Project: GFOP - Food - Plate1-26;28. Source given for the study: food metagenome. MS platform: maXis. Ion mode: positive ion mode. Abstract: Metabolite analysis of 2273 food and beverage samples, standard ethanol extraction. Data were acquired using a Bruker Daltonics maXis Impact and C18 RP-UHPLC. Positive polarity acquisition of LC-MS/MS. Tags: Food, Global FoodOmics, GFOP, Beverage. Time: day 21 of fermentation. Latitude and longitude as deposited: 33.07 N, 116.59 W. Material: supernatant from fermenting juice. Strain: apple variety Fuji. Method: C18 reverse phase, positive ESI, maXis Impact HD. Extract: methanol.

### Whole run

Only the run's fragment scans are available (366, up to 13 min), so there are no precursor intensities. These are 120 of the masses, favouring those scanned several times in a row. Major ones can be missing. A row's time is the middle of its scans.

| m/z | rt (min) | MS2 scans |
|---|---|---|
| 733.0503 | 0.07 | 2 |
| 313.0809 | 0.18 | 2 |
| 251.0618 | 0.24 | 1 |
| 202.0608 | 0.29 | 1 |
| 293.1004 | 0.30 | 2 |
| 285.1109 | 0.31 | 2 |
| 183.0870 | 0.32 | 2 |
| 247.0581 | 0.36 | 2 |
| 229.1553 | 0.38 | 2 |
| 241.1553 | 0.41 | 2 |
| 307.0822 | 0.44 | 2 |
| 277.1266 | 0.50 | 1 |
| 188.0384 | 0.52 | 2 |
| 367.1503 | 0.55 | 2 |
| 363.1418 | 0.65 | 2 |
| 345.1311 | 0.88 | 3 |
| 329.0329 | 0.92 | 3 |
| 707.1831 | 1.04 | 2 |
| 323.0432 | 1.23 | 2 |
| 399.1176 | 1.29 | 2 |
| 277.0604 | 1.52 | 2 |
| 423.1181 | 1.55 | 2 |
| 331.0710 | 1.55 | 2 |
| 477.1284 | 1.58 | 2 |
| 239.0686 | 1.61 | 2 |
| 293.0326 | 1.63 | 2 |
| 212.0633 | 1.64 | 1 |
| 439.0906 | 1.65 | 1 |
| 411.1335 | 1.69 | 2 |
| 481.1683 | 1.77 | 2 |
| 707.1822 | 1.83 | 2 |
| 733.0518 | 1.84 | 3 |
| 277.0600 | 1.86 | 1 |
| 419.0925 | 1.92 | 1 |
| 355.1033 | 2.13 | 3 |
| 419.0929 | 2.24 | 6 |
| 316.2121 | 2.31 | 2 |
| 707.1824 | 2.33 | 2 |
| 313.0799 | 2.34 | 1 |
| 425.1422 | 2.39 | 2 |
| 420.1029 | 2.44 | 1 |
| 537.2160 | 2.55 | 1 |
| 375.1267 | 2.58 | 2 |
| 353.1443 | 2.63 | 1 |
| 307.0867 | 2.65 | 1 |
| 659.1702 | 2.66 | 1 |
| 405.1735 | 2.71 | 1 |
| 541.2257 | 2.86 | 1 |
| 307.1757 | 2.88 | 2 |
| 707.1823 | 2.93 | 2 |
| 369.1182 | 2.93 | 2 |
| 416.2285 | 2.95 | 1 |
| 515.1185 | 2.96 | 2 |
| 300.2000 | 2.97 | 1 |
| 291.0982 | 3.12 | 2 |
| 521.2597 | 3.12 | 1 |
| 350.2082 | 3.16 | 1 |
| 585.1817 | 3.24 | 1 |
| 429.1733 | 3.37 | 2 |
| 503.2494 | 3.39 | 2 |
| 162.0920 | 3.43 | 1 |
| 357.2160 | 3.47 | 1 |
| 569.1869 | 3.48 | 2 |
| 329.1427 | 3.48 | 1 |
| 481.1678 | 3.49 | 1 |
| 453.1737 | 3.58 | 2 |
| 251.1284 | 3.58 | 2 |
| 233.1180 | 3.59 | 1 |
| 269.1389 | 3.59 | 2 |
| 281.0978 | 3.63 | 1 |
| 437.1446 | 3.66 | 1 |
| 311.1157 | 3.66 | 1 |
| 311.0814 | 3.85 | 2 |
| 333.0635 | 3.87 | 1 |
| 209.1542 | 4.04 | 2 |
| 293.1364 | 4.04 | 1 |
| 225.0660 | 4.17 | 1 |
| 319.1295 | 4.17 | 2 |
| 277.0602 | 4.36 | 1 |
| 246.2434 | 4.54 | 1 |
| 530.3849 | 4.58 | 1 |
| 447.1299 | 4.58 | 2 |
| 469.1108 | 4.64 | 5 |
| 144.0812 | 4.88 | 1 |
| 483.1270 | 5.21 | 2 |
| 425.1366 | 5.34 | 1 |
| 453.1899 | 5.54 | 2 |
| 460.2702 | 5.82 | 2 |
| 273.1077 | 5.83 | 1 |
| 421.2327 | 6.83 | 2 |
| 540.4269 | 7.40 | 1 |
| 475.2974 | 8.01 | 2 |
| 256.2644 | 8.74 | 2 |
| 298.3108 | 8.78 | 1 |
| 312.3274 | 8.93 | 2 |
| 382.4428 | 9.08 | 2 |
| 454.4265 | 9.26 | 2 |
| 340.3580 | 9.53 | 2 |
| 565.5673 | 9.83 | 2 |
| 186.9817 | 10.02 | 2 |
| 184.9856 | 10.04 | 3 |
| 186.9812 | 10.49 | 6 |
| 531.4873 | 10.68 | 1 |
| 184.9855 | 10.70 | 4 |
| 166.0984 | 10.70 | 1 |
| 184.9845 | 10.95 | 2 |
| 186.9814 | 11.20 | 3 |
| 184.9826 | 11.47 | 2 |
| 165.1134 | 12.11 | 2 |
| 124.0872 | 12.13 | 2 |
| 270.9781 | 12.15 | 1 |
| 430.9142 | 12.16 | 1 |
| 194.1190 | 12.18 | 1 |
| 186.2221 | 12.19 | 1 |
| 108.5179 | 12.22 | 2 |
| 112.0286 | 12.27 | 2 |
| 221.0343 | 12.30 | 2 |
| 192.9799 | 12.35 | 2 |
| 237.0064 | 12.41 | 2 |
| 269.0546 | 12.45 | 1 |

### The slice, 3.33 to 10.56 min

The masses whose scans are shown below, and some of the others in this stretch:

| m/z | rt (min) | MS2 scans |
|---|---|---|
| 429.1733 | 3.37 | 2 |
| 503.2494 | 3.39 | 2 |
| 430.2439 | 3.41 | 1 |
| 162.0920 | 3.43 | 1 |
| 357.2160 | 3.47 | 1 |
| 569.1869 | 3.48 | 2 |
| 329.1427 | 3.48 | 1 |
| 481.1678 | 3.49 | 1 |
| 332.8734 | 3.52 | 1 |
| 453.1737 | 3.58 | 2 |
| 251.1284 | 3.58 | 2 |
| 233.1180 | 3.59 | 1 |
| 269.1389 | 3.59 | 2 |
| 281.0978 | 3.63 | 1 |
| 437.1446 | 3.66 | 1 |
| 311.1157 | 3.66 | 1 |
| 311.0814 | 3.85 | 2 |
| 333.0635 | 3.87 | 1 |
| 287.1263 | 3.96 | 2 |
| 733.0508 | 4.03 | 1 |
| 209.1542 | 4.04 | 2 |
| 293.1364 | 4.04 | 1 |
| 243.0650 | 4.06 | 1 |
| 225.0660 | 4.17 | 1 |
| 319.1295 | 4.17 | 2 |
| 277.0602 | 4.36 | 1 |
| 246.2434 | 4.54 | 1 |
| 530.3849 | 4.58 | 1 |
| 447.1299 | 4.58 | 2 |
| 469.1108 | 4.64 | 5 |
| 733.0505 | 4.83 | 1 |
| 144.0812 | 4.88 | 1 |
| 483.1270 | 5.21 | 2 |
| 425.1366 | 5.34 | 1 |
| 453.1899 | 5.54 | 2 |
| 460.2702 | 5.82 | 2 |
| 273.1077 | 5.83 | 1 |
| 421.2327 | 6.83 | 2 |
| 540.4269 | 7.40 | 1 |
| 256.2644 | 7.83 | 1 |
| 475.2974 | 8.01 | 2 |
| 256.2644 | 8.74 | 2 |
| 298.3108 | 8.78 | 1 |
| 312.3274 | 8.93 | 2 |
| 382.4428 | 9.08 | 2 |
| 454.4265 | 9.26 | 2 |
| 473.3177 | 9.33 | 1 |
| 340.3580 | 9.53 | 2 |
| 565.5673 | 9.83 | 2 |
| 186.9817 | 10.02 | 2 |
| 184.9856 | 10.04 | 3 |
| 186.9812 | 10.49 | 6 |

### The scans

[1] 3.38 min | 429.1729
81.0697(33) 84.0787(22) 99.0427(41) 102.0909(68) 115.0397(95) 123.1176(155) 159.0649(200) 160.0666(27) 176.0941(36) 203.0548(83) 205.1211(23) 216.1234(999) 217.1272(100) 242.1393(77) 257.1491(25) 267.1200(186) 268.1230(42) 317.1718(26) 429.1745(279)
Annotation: Ion formula C18H30NaO10+; adduct and structure open. This scan alone may not settle the call. Much of the strong signal is not assigned to this ion.

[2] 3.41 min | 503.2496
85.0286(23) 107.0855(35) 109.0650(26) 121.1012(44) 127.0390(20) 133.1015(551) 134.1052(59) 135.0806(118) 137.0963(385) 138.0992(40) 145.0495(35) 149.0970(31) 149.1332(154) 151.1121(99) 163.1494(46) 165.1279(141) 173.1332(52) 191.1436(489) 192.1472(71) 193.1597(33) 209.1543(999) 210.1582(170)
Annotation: Tentatively CC1=C(C=CC(C)OC2OC(COC3OCC(O)C(O)C3O)C(O)C(O)C2O)C(C)(C)CC(=O)C1 or a related isomer (C24H38O11, [M+H]+). Estimated probability 0.51.
Ranked candidates for C24H38O11 [M+H]+: CC1=C(C=CC(C)OC2OC(COC3OCC(O)C(O)C3O)C(O)C(O)C2O)C(C)(C)CC(=O)C1 (0.25); CC1=CC(=O)CC(C)(C)C1C=CC(C)OC1OC(COC2OC(CO)C(O)C2O)C(O)C(O)C1O (0.07); CC1=C(C=CC(C)OC2OC(CO)C(O)C(O)C2OC2OCC(O)(CO)C2O)C(C)(C)CC(=O)C1 (0.05); 3-Oxo-alpha-ionol 9-[apiosyl-(1->6)-glucoside], CC1=CC(=O)CC(C)(C)C1C=CC(C)OC1OC(COC2OCC(O)(CO)C2O)C(O)C(O)C1O (0.03); not listed (0.60)
Peak formulas, by exact mass: 121.1012 C9H13+; 133.1015 C10H13+; 135.0806 C9H11O+; 137.0963 C9H13O+; 149.1332 C11H17+; 151.1121 C10H15O+; 163.1494 C12H19+; 165.1279 C11H17O+; 173.1332 C13H17+; 191.1436 C13H19O+; 209.1543 C13H21O2+

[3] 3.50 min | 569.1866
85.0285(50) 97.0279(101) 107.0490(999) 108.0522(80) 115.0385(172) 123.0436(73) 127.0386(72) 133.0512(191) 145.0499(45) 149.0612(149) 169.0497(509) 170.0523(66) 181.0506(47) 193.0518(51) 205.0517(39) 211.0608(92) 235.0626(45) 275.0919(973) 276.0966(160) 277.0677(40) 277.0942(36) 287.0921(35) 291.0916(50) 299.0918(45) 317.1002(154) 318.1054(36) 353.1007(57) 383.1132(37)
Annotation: Ion C26H33O14+, likely [M+H]+ of C26H32O14; structure open. Estimated probability 0.99.
Peak formulas, by exact mass: 85.0285 C4H5O2+; 97.0279 C5H5O2+; 107.0490 C7H7O+; 115.0385 C5H7O3+; 123.0436 C7H7O2+; 127.0386 C6H7O3+; 145.0499 C6H9O4+; 169.0497 C8H9O4+; 181.0506 C9H9O4+; 211.0608 C10H11O5+; 275.0919 C15H15O5+; 291.0916 C8H19O11+; 299.0918 C17H15O5+

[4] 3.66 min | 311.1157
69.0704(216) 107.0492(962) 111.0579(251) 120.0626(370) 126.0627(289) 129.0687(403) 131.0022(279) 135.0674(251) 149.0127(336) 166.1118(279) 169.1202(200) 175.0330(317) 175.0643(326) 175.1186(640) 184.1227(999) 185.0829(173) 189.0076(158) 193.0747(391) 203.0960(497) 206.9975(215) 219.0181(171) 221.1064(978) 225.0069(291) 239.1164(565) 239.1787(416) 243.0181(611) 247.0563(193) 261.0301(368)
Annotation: Low-mass fragments fit 69.0704 C5H9+.

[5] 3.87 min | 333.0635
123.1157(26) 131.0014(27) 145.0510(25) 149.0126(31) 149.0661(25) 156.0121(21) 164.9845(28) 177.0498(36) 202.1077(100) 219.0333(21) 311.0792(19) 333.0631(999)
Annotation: Ion formula C12H14N4NaO4S+; adduct and structure open. Another ion of the same compound would help confirm this.

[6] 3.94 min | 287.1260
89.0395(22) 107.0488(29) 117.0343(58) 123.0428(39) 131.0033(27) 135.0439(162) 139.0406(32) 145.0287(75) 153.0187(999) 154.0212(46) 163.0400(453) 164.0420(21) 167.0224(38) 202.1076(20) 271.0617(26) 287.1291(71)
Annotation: Likely calcium adduct ion: CaC9H24N2O4Na+. Estimated probability 0.50.

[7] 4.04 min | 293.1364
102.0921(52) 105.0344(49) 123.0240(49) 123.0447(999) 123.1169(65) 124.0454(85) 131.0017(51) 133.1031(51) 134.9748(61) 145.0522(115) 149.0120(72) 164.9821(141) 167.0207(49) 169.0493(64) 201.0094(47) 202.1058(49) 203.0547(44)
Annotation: Ion C14H22NaO5+, likely [M+Na]+ of C14H22O5; structure open. Another ion of the same compound would help confirm this. Estimated probability 0.86.
Peak formulas, by exact mass: 105.0344 C7H5O+; 123.0447 C7H7O2+; 123.1169 C9H15+; 169.0493 C8H9O4+

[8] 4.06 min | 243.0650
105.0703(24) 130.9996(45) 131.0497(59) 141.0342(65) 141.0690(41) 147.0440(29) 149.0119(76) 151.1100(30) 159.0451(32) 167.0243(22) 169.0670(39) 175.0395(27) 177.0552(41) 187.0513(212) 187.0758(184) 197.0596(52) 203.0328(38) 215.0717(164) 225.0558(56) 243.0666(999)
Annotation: Ion C14H11O4+, likely [M+H]+ of C14H10O4; structure open. Estimated probability 0.92.
Peak formulas, by exact mass: 131.0497 C9H7O+; 147.0440 C9H7O2+ (C5H4O2 lost); 159.0451 C10H7O2+ (C4H4O2 lost); 175.0395 C10H7O3+ (C4H4O lost); 177.0552 C10H9O3+ (C4H2O lost); 187.0758 C12H11O2+ (C2O2 lost); 197.0596 C13H9O2+ (CH2O2 lost); 215.0717 C13H11O3+ (CO lost); 225.0558 C14H9O3+ (H2O lost); 243.0666 precursor

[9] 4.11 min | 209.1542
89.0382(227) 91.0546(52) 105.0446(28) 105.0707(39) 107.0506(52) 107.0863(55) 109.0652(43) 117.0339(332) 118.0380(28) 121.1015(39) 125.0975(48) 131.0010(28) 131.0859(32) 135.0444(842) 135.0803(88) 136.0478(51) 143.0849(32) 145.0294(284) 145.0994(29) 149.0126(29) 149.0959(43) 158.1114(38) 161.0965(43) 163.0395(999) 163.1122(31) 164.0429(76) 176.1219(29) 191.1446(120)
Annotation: Ion formula C13H21O2+; adduct and structure open. This scan alone may not settle the call. Much of the strong signal is not assigned to this ion.

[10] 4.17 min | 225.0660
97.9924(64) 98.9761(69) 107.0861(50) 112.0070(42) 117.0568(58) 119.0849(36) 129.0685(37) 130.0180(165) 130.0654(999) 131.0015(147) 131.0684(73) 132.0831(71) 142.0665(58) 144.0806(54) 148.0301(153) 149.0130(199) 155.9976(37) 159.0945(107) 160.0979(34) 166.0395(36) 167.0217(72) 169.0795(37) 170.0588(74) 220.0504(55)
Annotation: Ranked ion formulas (unconfirmed): C13H9N2O2+ 0.23. Low-mass fragments fit 130.0654 C9H8N+. Often a marker: 130.0654 (indole methylene); isomers are possible.

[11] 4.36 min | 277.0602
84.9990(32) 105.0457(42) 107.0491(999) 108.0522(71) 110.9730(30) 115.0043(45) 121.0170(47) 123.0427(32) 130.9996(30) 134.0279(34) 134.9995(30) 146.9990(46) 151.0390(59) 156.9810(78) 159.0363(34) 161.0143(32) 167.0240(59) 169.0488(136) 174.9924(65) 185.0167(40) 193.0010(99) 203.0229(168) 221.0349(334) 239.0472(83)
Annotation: Likely metal adduct ion. Estimated probability 0.56.

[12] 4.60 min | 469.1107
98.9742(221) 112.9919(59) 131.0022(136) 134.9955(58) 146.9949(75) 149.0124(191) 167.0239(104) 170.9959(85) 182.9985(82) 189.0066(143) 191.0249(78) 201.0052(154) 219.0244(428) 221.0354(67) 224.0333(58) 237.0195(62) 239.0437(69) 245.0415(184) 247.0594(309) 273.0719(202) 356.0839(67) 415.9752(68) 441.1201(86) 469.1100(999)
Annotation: Ion formula C22H22NaO10+; adduct and structure open. Another ion of the same compound would help confirm this.

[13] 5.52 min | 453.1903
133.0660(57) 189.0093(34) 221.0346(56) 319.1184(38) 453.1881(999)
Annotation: Best ion formula, uncertain: C24H30NaO7+. This scan alone may not settle the call. Estimated probability 0.86.
Peak formulas, by exact mass: 133.0660 C9H9O+; 319.1184 C17H19O6+; 453.1881 precursor

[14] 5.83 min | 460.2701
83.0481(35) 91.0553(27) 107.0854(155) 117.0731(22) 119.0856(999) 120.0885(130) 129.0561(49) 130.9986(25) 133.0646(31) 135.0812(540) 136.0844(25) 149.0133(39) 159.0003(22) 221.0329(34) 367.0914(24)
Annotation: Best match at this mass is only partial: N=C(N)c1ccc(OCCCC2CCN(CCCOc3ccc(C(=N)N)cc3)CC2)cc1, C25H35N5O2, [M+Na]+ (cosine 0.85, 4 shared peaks). Low-mass fragments fit 135.0812 C9H11O+, 119.0856 C9H11+, 107.0854 C8H11+.

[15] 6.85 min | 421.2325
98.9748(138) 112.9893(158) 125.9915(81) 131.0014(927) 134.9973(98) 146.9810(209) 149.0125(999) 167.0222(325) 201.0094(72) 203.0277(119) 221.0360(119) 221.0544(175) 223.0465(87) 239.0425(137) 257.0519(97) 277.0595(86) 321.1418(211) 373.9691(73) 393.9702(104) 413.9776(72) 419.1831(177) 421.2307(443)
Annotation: Likely Tri(butoxyethyl)phosphate, CCCCOCCOP(=O)(OCCOCCCC)OCCOCCCC (C18H39O7P, [M+Na]+). Estimated probability 0.85. Likely class: Organic phosphoric acids and derivatives. This scan alone may not settle the call.
Ranked candidates for C18H39O7P [M+Na]+: Tri(butoxyethyl)phosphate, CCCCOCCOP(=O)(OCCOCCCC)OCCOCCCC (0.85); not listed (0.15)
Peak formulas, by exact mass: 221.0544 C6H15NaO5P+; 421.2307 precursor

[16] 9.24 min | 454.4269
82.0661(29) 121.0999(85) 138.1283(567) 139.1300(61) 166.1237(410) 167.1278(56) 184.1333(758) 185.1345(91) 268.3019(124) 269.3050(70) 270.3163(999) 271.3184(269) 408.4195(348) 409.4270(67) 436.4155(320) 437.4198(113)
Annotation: Tentatively 10-(octadecylamino)-10-oxodecanoic acid, CCCCCCCCCCCCCCCCCCNC(=O)CCCCCCCCC(=O)O or a related isomer (C28H55NO3, [M+H]+). Estimated probability 0.69.
Peak formulas, by exact mass: 138.1283 C9H16N+; 166.1237 C10H16NO+; 184.1333 C10H18NO2+; 268.3019 C18H38N+; 270.3163 C18H40N+; 408.4195 C27H54NO+ (CH2O2 lost); 436.4155 C28H54NO2+ (H2O lost)

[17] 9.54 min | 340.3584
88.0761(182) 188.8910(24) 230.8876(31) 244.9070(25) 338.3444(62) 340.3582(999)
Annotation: Ion C22H46NO+, likely [M+H]+ of C22H45NO; structure open. Estimated probability 0.80.
Ranked candidates for C22H45NO [M+H]+: 4-octadecylmorpholine, CCCCCCCCCCCCCCCCCCN1CCOCC1 (0.12); not listed (0.88)
Peak formulas, by exact mass: 88.0761 C4H10NO+; 340.3582 precursor

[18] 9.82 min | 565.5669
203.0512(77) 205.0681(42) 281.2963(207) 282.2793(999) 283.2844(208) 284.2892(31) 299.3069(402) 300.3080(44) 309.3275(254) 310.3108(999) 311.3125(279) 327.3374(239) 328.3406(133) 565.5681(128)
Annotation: [M+H]+ of C36H72N2O2; probably N-[2-(hexadecanoylamino)ethyl]octadecanamide, CCCCCCCCCCCCCCCCCC(=O)NCCNC(=O)CCCCCCCCCCCCCCC or a near isomer. Estimated probability 0.73.
Peak formulas, by exact mass: 281.2963 C18H37N2+; 282.2793 C18H36NO+; 299.3069 C18H39N2O+; 309.3275 C20H41N2+; 310.3108 C20H40NO+; 327.3374 C20H43N2O+; 565.5681 precursor

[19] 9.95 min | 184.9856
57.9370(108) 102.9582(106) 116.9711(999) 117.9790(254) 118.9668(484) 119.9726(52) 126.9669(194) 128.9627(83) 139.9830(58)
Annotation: Likely inorganic or metal-containing ion. Estimated probability 0.80.

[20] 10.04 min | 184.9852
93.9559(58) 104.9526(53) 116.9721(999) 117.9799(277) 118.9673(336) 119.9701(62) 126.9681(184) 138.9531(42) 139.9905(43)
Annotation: Likely inorganic or metal-containing ion. Estimated probability 0.80.

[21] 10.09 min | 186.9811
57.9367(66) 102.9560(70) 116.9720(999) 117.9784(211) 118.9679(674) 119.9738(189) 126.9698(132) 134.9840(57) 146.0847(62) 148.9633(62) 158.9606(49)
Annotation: Likely inorganic or metal-containing ion. Estimated probability 0.80.

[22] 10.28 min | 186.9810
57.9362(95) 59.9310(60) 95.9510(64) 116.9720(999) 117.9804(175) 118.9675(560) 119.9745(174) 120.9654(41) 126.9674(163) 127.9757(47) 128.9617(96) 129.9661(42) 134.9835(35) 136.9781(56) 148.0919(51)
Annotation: Likely inorganic or metal-containing ion. Estimated probability 0.80.

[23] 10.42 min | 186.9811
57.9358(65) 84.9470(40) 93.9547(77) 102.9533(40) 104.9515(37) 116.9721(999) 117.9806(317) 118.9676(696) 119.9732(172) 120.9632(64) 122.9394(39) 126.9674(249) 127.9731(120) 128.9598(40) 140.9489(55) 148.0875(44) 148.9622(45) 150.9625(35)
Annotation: Likely inorganic or metal-containing ion. Estimated probability 0.80.

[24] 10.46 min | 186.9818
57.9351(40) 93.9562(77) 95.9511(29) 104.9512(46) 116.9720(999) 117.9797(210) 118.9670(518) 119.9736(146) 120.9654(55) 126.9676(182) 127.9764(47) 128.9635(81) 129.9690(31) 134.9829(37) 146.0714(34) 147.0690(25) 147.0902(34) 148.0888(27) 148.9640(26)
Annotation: Likely inorganic or metal-containing ion. Estimated probability 0.80.

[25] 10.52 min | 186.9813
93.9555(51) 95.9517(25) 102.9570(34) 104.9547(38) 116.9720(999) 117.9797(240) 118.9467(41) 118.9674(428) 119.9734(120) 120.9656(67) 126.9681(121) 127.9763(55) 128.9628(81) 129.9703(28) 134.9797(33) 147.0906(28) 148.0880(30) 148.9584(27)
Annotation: Likely inorganic or metal-containing ion. Estimated probability 0.80.

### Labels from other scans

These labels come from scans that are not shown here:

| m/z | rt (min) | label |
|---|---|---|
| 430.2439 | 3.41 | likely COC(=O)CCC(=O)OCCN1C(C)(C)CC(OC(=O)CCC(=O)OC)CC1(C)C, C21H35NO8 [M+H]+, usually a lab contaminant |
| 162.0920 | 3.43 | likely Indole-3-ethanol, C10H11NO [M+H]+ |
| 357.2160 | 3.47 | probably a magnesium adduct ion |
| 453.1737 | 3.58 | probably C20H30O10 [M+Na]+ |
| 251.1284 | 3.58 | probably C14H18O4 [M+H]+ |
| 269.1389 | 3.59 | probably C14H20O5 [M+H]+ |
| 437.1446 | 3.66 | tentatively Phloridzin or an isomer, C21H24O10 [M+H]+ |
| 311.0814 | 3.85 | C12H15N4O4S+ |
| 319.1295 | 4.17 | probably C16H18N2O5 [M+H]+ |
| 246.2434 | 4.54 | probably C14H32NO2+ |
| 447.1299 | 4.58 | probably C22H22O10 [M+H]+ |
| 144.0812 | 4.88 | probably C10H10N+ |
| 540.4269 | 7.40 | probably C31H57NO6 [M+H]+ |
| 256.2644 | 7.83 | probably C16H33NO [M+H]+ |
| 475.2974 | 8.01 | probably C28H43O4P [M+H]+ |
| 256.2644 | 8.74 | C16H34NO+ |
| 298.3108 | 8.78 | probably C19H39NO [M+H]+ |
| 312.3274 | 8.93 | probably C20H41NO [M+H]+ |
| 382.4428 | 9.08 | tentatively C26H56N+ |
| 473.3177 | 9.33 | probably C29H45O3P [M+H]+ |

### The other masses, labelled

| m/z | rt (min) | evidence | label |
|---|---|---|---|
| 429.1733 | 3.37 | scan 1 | probably C18H30NaO10+ (the spectrum may be mixed) |
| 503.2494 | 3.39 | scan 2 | tentatively CC1=C(C=CC(C)OC2OC(COC3OCC(O)C(O)C3O)C(O)C(O)C2O)C(C)(C)CC(=O)C1 or an isomer, C24H38O11 [M+H]+ |
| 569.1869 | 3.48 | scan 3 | probably C26H32O14 [M+H]+ |
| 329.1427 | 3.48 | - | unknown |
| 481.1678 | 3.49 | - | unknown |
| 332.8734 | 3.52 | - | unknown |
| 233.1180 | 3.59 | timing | probably [M+H-2H2O]+ of the molecule that gives 269.1389 (C14H20O5) |
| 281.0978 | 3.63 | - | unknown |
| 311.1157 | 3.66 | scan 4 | unknown |
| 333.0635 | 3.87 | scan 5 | probably C12H14N4NaO4S+ |
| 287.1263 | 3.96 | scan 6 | probably a calcium adduct ion |
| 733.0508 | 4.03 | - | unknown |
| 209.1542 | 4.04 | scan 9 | probably C13H21O2+ (the spectrum may be mixed) |
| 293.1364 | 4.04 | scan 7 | probably C14H22O5 [M+Na]+ |
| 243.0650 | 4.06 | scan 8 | probably C14H10O4 [M+H]+ |
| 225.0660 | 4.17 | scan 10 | unknown |
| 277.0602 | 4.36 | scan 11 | probably a metal adduct ion |
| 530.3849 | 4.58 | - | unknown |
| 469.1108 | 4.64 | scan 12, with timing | probably [M+Na]+ of the molecule that gives 447.1299 (C22H22O10) |
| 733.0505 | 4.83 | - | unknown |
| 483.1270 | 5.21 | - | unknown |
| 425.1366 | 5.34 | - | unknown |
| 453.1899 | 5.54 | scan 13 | tentatively C24H30NaO7+ |
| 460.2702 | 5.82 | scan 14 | unknown |
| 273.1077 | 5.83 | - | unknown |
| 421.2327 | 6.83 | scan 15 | likely Tri(butoxyethyl)phosphate, C18H39O7P [M+Na]+, usually a lab contaminant |
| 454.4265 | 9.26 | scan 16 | tentatively 10-(octadecylamino)-10-oxodecanoic acid or an isomer, C28H55NO3 [M+H]+, usually a lab contaminant |
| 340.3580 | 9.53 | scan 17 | probably C22H45NO [M+H]+ |
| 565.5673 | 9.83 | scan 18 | likely N-[2-(hexadecanoylamino)ethyl]octadecanamide or an isomer, C36H72N2O2 [M+H]+, usually a lab contaminant |
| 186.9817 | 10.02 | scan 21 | probably an inorganic or metal-containing ion |
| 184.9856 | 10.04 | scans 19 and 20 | probably an inorganic or metal-containing ion |
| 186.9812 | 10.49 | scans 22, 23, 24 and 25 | probably an inorganic or metal-containing ion |

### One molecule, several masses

- At 3.59 min, 2 masses probably come from one molecule, C14H20O5: 269.1389 [M+H]+ and 233.1180 [M+H-2H2O]+.
- At 4.58 min, 2 masses probably come from one molecule, C22H22O10: 447.1299 [M+H]+ and 469.1108 [M+Na]+.